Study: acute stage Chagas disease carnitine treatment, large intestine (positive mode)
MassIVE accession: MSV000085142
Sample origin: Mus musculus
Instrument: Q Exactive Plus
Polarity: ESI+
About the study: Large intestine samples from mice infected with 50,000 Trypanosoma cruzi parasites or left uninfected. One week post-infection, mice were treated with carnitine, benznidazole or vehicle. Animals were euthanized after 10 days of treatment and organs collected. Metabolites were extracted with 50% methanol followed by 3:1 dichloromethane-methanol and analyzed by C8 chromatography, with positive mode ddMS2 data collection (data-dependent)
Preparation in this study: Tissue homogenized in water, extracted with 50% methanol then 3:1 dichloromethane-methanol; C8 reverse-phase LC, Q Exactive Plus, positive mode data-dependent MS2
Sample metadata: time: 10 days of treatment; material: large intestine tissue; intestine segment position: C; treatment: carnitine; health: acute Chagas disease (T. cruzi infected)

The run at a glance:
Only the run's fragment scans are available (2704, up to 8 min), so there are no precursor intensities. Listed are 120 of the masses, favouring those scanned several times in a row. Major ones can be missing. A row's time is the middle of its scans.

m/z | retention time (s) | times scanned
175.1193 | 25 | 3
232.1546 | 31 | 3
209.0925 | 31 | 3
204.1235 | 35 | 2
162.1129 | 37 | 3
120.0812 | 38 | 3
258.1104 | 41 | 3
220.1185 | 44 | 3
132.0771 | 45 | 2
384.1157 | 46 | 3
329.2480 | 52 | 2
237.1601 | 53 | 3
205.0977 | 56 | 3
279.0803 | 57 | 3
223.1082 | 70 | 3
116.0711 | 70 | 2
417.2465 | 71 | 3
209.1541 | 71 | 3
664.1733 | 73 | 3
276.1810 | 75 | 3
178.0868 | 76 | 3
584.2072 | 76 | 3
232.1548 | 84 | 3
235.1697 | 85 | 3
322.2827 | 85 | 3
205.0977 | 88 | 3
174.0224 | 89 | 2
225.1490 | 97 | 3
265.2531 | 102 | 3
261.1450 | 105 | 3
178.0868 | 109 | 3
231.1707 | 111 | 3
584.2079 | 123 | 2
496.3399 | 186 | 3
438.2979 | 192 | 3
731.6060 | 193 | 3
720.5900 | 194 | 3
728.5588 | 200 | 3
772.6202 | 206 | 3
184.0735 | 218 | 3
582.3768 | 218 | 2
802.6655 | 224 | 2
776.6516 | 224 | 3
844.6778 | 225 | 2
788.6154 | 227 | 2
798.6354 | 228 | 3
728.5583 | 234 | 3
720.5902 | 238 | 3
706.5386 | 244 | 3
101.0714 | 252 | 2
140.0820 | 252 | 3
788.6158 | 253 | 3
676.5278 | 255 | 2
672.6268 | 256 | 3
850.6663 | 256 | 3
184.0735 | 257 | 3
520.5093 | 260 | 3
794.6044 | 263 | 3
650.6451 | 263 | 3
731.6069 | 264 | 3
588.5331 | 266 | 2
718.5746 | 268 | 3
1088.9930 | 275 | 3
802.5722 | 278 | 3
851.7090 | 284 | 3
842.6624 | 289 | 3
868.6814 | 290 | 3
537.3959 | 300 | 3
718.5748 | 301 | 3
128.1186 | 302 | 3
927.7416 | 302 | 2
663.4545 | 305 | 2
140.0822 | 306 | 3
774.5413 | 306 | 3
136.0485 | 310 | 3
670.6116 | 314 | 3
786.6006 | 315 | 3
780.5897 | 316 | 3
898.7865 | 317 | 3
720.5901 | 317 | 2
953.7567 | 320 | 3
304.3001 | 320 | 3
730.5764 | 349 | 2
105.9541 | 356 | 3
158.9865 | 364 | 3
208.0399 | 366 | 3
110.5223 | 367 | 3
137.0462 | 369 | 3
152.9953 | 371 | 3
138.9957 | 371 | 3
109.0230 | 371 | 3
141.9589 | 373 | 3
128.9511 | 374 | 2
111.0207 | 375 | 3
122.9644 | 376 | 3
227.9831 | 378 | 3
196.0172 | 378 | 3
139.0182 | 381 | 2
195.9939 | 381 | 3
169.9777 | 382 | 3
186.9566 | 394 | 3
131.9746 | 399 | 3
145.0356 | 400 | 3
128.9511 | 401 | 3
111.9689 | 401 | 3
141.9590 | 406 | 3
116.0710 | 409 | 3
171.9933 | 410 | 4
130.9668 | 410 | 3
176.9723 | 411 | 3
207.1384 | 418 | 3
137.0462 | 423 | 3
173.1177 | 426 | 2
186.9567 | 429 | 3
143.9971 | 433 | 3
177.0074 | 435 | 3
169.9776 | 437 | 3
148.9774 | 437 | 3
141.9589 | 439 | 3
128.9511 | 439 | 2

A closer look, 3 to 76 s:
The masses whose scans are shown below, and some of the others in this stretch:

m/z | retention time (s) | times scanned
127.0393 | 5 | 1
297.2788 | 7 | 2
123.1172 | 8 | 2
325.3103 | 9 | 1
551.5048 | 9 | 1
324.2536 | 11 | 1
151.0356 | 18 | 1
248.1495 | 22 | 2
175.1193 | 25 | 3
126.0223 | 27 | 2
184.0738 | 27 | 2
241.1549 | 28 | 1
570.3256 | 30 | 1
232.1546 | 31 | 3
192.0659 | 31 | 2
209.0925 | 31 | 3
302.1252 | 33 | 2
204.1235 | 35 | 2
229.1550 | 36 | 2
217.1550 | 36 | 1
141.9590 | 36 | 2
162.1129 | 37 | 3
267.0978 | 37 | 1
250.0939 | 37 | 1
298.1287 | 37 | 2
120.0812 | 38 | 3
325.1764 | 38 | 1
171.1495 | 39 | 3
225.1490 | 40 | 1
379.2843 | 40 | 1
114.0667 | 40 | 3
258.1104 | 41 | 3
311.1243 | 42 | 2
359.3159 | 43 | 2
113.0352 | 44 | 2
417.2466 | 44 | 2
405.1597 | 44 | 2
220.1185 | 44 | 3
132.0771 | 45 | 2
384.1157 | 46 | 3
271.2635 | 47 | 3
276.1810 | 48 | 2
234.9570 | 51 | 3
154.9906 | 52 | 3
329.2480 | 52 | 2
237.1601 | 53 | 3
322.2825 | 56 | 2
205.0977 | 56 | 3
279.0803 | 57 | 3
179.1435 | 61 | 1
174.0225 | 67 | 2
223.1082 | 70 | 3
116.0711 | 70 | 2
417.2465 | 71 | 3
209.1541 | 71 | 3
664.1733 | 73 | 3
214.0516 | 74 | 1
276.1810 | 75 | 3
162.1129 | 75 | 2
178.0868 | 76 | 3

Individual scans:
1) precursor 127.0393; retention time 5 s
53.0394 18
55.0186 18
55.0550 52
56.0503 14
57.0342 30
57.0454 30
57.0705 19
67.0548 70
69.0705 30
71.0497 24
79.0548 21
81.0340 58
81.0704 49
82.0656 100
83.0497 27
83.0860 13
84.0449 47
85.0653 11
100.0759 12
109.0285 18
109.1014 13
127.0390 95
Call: Composition C6H7O3+; not identified further.

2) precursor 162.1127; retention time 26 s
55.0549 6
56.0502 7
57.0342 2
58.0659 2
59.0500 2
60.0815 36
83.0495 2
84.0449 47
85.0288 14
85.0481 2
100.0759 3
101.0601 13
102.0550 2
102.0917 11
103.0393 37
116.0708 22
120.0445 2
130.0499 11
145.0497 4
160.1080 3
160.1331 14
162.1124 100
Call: Composition C7H16NO3+; not identified further. (p = 1.00).
Peak formulas, by exact mass: 162.1124: C7H16NO3+ precursor | 116.0708: C5H10NO2+ (C2H6O lost) | 103.0393: C4H7O3+ (C3H9N lost) | 102.0917: C5H12NO+ (C2H4O2 lost) | 101.0601: C5H9O2+ (C2H7NO lost) | 100.0759: C5H10NO+ (C2H6O2 lost) | 85.0288: C4H5O2+ | 84.0449: C4H6NO+ | 60.0815: C3H10N+ | 59.0500: C3H7O+ | 57.0342: C3H5O+ | 56.0502: C3H6N+ | 55.0549: C4H7+

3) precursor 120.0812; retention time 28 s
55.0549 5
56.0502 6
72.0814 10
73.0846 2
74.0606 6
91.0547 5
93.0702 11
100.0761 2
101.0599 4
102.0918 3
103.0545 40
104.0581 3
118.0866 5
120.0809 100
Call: Composition C8H10N+; not identified further. Possibly formed in the source. (p = 0.96).
Peak formulas, by exact mass: 120.0809: C8H10N+ precursor | 103.0545: C8H7+ (NH3 lost) | 93.0702: C7H9+ (HCN lost) | 91.0547: C7H7+ (CH3N lost) | 56.0502: C3H6N+ (C5H4 lost) | 55.0549: C4H7+ (C4H3N lost)

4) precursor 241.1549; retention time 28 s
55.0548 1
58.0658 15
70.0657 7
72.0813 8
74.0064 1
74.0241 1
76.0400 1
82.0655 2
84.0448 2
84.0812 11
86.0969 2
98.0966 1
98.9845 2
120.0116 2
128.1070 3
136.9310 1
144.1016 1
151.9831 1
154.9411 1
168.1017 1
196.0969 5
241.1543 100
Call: Best ion formula, uncertain: C12H21N2O3+. (p = 0.57).
Peak formulas, by exact mass: 241.1543: C12H21N2O3+ precursor | 196.0969: C10H14NO3+ (C2H7N lost) | 168.1017: C9H14NO2+ (C3H7NO lost) | 144.1016: C7H14NO2+ (C5H7NO lost) | 128.1070: C7H14NO+ | 98.0966: C6H12N+ | 86.0969: C5H12N+ | 84.0812: C5H10N+ | 84.0448: C4H6NO+ | 82.0655: C5H8N+ | 76.0400: C2H6NO2+ | 74.0241: C2H4NO2+ | 72.0813: C4H10N+ | 70.0657: C4H8N+ | 58.0658: C3H8N+ | 55.0548: C4H7+

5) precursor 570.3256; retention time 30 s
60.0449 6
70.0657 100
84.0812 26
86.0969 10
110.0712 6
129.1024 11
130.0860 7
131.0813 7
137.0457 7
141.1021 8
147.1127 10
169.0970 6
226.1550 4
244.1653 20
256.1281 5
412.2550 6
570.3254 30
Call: C25H44N7O8+; most likely C25H43N7O8 as [M+H]+. No structure assigned. (p = 0.92). Likely class: Polypeptides.
Ranked candidates for C25H43N7O8 [M+H]+: CC(NC(=O)C(N)CO)C(=O)N1CCCC1C(=O)NC(C)C(=O)N1CCCC1C(=O)NC(CCCCN)C(=O)O (in silico) 0.14 | not listed 0.86
Peak formulas, by exact mass: 570.3254: C25H44N7O8+ precursor | 412.2550: C19H34N5O5+ | 244.1653: C11H22N3O3+ | 226.1550: C11H20N3O2+ | 169.0970: C8H13N2O2+ | 147.1127: C6H15N2O2+ | 141.1021: C7H13N2O+ | 131.0813: C5H11N2O2+ | 130.0860: C6H12NO2+ | 129.1024: C6H13N2O+ | 110.0712: C5H8N3+ | 86.0969: C5H12N+ | 84.0812: C5H10N+ | 70.0657: C4H8N+ | 60.0449: C2H6NO+

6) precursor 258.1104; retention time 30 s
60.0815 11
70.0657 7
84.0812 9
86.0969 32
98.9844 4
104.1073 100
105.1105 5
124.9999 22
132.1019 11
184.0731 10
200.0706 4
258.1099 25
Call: Neutral formula C8H20NO6P ([M+H]+); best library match Glycero-3-phosphocholine, SMILES C[N+](C)(C)CCOP(=O)([O-])OCC(O)CO. Stereochemistry is not determined. Compound class: Lipids and lipid-like molecules > Glycerophospholipids.
Peak formulas, by exact mass: 258.1099: C8H21NO6P+ precursor | 184.0731: C5H15NO4P+ (C3H6O2 lost) | 124.9999: C2H6O4P+ | 104.1073: C5H14NO+ | 98.9844: H4O4P+ | 86.0969: C5H12N+ | 60.0815: C3H10N+

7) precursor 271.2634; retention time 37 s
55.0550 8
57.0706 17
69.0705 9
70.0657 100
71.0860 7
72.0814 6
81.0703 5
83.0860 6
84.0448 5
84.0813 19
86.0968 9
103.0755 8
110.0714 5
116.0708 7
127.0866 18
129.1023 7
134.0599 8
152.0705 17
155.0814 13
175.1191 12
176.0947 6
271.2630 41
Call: Low-mass fragments fit 103.0755 C5H11O2+, 83.0860 C6H11+, 71.0860 C5H11+, 70.0657 C4H8N+, 69.0705 C5H9+, 57.0706 C4H9+, 55.0550 C4H7+. Often a marker: 70.0657 (proline immonium); isomers are possible.

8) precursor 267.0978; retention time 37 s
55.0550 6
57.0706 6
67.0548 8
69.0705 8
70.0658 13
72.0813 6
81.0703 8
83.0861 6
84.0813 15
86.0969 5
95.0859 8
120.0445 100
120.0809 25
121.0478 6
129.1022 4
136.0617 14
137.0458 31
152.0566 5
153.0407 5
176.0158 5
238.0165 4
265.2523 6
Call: [M+H]+ of C12H14N2O5, probably Aminobenzoyl-glutamate, Nc1ccc(C(=O)NC(CCC(=O)O)C(=O)O)cc1. (p = 0.72). Likely class: Carboxylic acids and derivatives.
Ranked candidates for C12H14N2O5 [M+H]+: Aminobenzoyl-glutamate, Nc1ccc(C(=O)NC(CCC(=O)O)C(=O)O)cc1 0.72 | not listed 0.28
Peak formulas, by exact mass: 152.0566: C4H10NO5+ | 137.0458: C4H9O5+ | 136.0617: C4H10NO4+ | 120.0809: C8H10N+ | 120.0445: C7H6NO+ (piece *C(=O)c1ccc(N)cc1) | 95.0859: C7H11+ | 84.0813: C5H10N+ | 83.0861: C6H11+ | 81.0703: C6H9+ | 72.0813: C4H10N+ | 70.0658: C4H8N+ | 69.0705: C5H9+ | 67.0548: C5H7+ | 57.0706: C4H9+ | 55.0550: C4H7+

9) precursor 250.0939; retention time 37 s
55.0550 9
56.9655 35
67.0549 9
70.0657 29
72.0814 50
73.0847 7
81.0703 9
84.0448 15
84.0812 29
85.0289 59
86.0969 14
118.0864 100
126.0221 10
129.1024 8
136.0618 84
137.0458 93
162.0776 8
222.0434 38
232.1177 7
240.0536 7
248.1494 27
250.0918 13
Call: Tentative formulas, best first: C10H12N5O3+, score 0.63. The first would be C10H11N5O3 as [M+H]+. Under C10H12N5O3+: assigned product ions: 162.0776 C7H8N5+, 137.0458 C5H5N4O+, 136.0618 C5H6N5+, 85.0289 C4H5O2+, 84.0448 C4H6NO+, 81.0703 C6H9+, 70.0657 C4H8N+, 67.0549 C5H7+, 55.0550 C4H7+.

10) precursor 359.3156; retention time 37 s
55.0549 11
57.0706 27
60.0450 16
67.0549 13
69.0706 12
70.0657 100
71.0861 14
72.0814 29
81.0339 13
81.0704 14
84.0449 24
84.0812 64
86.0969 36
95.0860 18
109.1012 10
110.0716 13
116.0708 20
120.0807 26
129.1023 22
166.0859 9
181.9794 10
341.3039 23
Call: Low-mass fragments fit 120.0807 C8H10N+, 116.0708 C5H10NO2+, 110.0716 C5H8N3+, 109.1012 C8H13+, 95.0860 C7H11+, 86.0969 C5H12N+, 84.0812 C5H10N+, 84.0449 C4H6NO+, 81.0704 C6H9+, 81.0339 C5H5O+, 72.0814 C4H10N+, 71.0861 C5H11+, 70.0657 C4H8N+, 69.0706 C5H9+, 67.0549 C5H7+, 60.0450 C2H6NO+, 57.0706 C4H9+, 55.0549 C4H7+. Often a marker: 120.0807 (phenylalanine immonium), 86.0969 (leucine or isoleucine immonium), 84.0812 (lysine or pipecolate immonium); isomers are possible.

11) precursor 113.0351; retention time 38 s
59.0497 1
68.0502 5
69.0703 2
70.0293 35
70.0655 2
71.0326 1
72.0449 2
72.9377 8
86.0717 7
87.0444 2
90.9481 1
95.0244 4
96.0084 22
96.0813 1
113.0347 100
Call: [M+H]+ of C4H4N2O2, probably Uracil, O=c1cc[nH]c(=O)[nH]1. (p = 0.82). Likely class: Diazines.
Ranked candidates for C4H4N2O2 [M+H]+: Uracil, O=c1cc[nH]c(=O)[nH]1 0.82 | not listed 0.18
Peak formulas, by exact mass: 113.0347: C4H5N2O2+ precursor | 96.0084: C4H2NO2+ (NH3 lost) | 95.0244: C4H3N2O+ (H2O lost) | 70.0293: C3H4NO+ (HNCO lost)

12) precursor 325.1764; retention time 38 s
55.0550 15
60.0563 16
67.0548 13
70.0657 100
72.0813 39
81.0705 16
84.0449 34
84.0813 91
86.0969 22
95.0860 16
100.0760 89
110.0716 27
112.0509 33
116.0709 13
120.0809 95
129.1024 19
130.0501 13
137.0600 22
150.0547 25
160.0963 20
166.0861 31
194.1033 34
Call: Best ion formula, uncertain: C16H25N2O5+. The call may need more than this one scan. (p = 0.62).
Peak formulas, by exact mass: 194.1033: C7H16NO5+ | 166.0861: C9H12NO2+ | 160.0963: C7H14NO3+ | 150.0547: C8H8NO2+ | 137.0600: C8H9O2+ | 130.0501: C5H8NO3+ | 129.1024: C6H13N2O+ | 120.0809: C8H10N+ | 116.0709: C5H10NO2+ | 100.0760: C5H10NO+ | 95.0860: C7H11+ | 86.0969: C5H12N+ | 84.0813: C5H10N+ | 84.0449: C4H6NO+ | 81.0705: C6H9+ | 72.0813: C4H10N+ | 70.0657: C4H8N+ | 67.0548: C5H7+ | 55.0550: C4H7+

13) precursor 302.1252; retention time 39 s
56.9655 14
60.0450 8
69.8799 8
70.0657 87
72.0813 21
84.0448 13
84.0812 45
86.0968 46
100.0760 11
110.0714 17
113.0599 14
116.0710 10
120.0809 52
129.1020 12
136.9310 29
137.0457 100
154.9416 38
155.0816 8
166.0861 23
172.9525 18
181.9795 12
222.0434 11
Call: Tentative formulas, best first: C14H16N5O3+, score 0.39. Low-mass fragments fit 120.0809 C8H10N+, 116.0710 C5H10NO2+, 113.0599 C6H9O2+, 110.0714 C5H8N3+, 100.0760 C5H10NO+, 86.0968 C5H12N+, 84.0812 C5H10N+, 84.0448 C4H6NO+, 72.0813 C4H10N+, 70.0657 C4H8N+, 60.0450 C2H6NO+. Often a marker: 120.0809 (phenylalanine immonium), 110.0714 (histidine immonium), 86.0968 (leucine or isoleucine immonium); isomers are possible.

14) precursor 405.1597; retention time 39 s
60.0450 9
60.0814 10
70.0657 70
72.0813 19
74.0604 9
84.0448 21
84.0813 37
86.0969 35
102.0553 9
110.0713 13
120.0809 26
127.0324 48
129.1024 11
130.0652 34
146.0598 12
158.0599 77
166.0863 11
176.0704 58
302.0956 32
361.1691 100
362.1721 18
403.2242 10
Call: Tentative formulas, best first: C19H25N4O4S+, score 0.46. Low-mass fragments fit 130.0652 C9H8N+, 129.1024 C6H13N2O+, 120.0809 C8H10N+, 110.0713 C5H8N3+, 102.0553 C4H8NO2+, 86.0969 C5H12N+, 84.0813 C5H10N+, 84.0448 C4H6NO+, 74.0604 C3H8NO+, 72.0813 C4H10N+, 70.0657 C4H8N+, 60.0814 C3H10N+, 60.0450 C2H6NO+. Often a marker: 130.0652 (indole methylene), 120.0809 (phenylalanine immonium), 86.0969 (leucine or isoleucine immonium); isomers are possible.

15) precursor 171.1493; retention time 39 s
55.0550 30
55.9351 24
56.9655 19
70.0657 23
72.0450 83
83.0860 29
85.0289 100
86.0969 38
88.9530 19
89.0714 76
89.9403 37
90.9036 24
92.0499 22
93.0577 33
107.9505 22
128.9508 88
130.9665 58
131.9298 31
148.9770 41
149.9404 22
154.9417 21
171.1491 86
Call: Best ion formula, uncertain: C9H19N2O+. This scan alone may not settle the call.

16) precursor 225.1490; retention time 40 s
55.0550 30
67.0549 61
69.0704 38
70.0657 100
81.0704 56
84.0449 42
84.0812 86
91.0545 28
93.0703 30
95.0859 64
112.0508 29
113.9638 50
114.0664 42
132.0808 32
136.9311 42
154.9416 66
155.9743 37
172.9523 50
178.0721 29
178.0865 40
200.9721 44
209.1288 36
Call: Low-mass fragments fit 95.0859 C7H11+, 93.0703 C7H9+, 91.0545 C7H7+, 81.0704 C6H9+, 69.0704 C5H9+, 67.0549 C5H7+, 55.0550 C4H7+. Often a marker: 91.0545 (benzyl or tropylium); isomers are possible.

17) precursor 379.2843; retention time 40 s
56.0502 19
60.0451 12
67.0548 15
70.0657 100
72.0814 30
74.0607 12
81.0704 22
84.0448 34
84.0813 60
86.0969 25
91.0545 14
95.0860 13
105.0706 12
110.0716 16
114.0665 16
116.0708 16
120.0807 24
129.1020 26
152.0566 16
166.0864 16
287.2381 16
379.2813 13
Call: Low-mass fragments fit 120.0807 C8H10N+, 116.0708 C5H10NO2+, 114.0665 C4H8N3O+, 110.0716 C5H8N3+, 105.0706 C8H9+, 95.0860 C7H11+, 91.0545 C7H7+, 86.0969 C5H12N+, 84.0813 C5H10N+, 84.0448 C4H6NO+, 81.0704 C6H9+, 74.0607 C3H8NO+, 72.0814 C4H10N+, 70.0657 C4H8N+, 67.0548 C5H7+, 60.0451 C2H6NO+, 56.0502 C3H6N+. Often a marker: 120.0807 (phenylalanine immonium), 110.0716 (histidine immonium), 86.0969 (leucine or isoleucine immonium); isomers are possible.

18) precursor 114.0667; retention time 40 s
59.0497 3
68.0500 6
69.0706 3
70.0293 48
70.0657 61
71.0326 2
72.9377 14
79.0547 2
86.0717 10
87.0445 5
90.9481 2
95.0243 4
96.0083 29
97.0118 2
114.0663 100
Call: Best ion formula, uncertain: C4H8N3O+.

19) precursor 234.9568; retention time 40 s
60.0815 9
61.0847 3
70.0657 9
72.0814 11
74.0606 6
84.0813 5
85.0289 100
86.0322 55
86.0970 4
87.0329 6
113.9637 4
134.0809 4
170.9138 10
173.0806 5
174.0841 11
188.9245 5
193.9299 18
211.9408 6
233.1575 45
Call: Reads as inorganic or metal-containing ion. This scan alone may not settle the call. (p = 0.78)

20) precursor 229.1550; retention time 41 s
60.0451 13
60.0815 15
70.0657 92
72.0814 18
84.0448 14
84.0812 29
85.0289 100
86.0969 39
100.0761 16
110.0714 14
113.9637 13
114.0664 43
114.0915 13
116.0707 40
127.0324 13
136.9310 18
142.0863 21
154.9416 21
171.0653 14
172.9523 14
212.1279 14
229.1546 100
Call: C11H21N2O3+; most likely C11H20N2O3 as [M+H]+. No structure assigned. (p = 0.76). Likely class: Carboxylic acids and derivatives.
Peak formulas, by exact mass: 229.1546: C11H21N2O3+ precursor | 212.1279: C11H18NO3+ (NH3 lost) | 142.0863: C7H12NO2+ (C4H9NO lost) | 116.0707: C5H10NO2+ | 114.0915: C6H12NO+ | 100.0761: C5H10NO+ | 86.0969: C5H12N+ | 85.0289: C4H5O2+ | 84.0812: C5H10N+ | 84.0448: C4H6NO+ | 72.0814: C4H10N+ | 70.0657: C4H8N+ | 60.0815: C3H10N+ | 60.0451: C2H6NO+

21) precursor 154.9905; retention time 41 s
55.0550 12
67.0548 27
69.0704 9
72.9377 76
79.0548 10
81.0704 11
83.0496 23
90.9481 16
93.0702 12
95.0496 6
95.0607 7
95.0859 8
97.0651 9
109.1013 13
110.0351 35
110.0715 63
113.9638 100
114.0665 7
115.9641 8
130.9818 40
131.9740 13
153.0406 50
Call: Likely iron adduct ion: FeC4H7N2O+. (p = 0.94)

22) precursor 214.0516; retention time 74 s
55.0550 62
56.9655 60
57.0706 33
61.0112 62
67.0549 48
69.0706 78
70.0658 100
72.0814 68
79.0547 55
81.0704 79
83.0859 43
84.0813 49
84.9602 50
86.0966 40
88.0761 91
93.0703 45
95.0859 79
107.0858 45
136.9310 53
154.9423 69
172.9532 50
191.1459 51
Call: [M+Na]+ of C7H13NO3S, probably N-acetyl-dl-methionine, CSCCC(NC(C)=O)C(=O)O. This ion alone may not settle the call. (p = 0.73).
Peak formulas, by exact mass: 95.0859: C7H11+ | 93.0703: C7H9+ | 88.0761: C4H10NO+ | 86.0966: C5H12N+ | 84.0813: C5H10N+ | 83.0859: C6H11+ | 81.0704: C6H9+ | 79.0547: C6H7+ | 72.0814: C4H10N+ | 70.0658: C4H8N+ | 69.0706: C5H9+ | 67.0549: C5H7+ | 61.0112: C2H5S+ | 57.0706: C4H9+ | 55.0550: C4H7+

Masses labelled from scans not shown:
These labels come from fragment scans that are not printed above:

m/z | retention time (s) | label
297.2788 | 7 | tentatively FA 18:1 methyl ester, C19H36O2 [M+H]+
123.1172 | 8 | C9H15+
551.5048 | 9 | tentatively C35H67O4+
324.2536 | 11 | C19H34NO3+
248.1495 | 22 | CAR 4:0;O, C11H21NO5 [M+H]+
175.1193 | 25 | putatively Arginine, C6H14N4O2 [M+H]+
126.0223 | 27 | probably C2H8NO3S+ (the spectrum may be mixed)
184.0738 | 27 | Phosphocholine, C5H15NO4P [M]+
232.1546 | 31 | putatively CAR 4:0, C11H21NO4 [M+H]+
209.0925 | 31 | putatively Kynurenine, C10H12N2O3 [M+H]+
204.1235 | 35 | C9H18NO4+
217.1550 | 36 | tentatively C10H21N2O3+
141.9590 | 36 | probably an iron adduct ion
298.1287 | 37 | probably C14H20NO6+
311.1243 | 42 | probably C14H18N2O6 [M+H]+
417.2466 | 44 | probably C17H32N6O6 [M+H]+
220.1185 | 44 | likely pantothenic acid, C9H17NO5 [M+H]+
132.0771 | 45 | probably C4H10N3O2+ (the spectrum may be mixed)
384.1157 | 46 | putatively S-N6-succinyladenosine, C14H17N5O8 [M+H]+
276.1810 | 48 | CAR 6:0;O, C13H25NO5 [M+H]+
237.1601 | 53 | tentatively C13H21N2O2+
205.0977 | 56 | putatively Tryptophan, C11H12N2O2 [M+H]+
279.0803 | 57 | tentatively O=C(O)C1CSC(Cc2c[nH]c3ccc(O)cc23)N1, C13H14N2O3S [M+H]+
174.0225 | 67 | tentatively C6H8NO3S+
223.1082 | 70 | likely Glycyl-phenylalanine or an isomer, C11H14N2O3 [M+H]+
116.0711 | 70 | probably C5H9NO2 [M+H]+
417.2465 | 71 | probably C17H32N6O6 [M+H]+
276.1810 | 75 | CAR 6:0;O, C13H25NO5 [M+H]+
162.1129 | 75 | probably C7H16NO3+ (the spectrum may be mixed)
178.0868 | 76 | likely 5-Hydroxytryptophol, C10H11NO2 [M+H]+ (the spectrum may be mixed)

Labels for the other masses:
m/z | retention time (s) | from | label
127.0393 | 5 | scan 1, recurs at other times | probably C6H7O3+ (perhaps background, or a peak's tail)
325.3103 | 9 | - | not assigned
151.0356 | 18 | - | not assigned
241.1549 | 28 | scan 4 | tentatively C12H21N2O3+
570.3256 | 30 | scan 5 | probably C25H43N7O8 [M+H]+
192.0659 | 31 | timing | probably [M+H-NH3]+ of the molecule that gives 209.0925 (putatively Kynurenine)
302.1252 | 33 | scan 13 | not assigned
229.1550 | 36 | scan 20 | probably C11H20N2O3 [M+H]+
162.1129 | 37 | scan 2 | C7H16NO3+
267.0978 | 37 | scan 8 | likely Aminobenzoyl-glutamate, C12H14N2O5 [M+H]+
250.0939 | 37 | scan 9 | not assigned
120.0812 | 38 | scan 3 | C8H10N+
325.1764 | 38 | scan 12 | tentatively C16H25N2O5+
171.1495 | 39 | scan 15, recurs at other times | tentatively C9H19N2O+ (perhaps background, or a peak's tail)
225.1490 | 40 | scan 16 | not assigned
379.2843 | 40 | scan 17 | not assigned
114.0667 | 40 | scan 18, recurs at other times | tentatively C4H8N3O+ (perhaps background, or a peak's tail)
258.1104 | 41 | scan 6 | putatively Glycero-3-phosphocholine, C8H20NO6P [M+H]+
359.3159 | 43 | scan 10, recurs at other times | not assigned (perhaps background, or a peak's tail)
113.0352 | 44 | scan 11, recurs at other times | likely Uracil, C4H4N2O2 [M+H]+ (perhaps background, or a peak's tail)
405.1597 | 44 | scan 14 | not assigned
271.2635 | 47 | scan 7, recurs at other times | not assigned (perhaps background, or a peak's tail)
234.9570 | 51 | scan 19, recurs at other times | probably an inorganic or metal-containing ion (perhaps background, or a peak's tail)
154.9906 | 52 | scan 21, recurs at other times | probably an iron adduct ion (perhaps background, or a peak's tail)
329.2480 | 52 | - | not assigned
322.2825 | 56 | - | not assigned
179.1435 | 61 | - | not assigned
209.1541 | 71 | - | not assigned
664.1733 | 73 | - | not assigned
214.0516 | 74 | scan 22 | likely N-acetyl-dl-methionine, C7H13NO3S [M+Na]+

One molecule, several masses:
- At 31 s, 2 masses probably come from one molecule, putatively Kynurenine (C10H12N2O3): 209.0925 [M+H]+ and 192.0659 [M+H-NH3]+.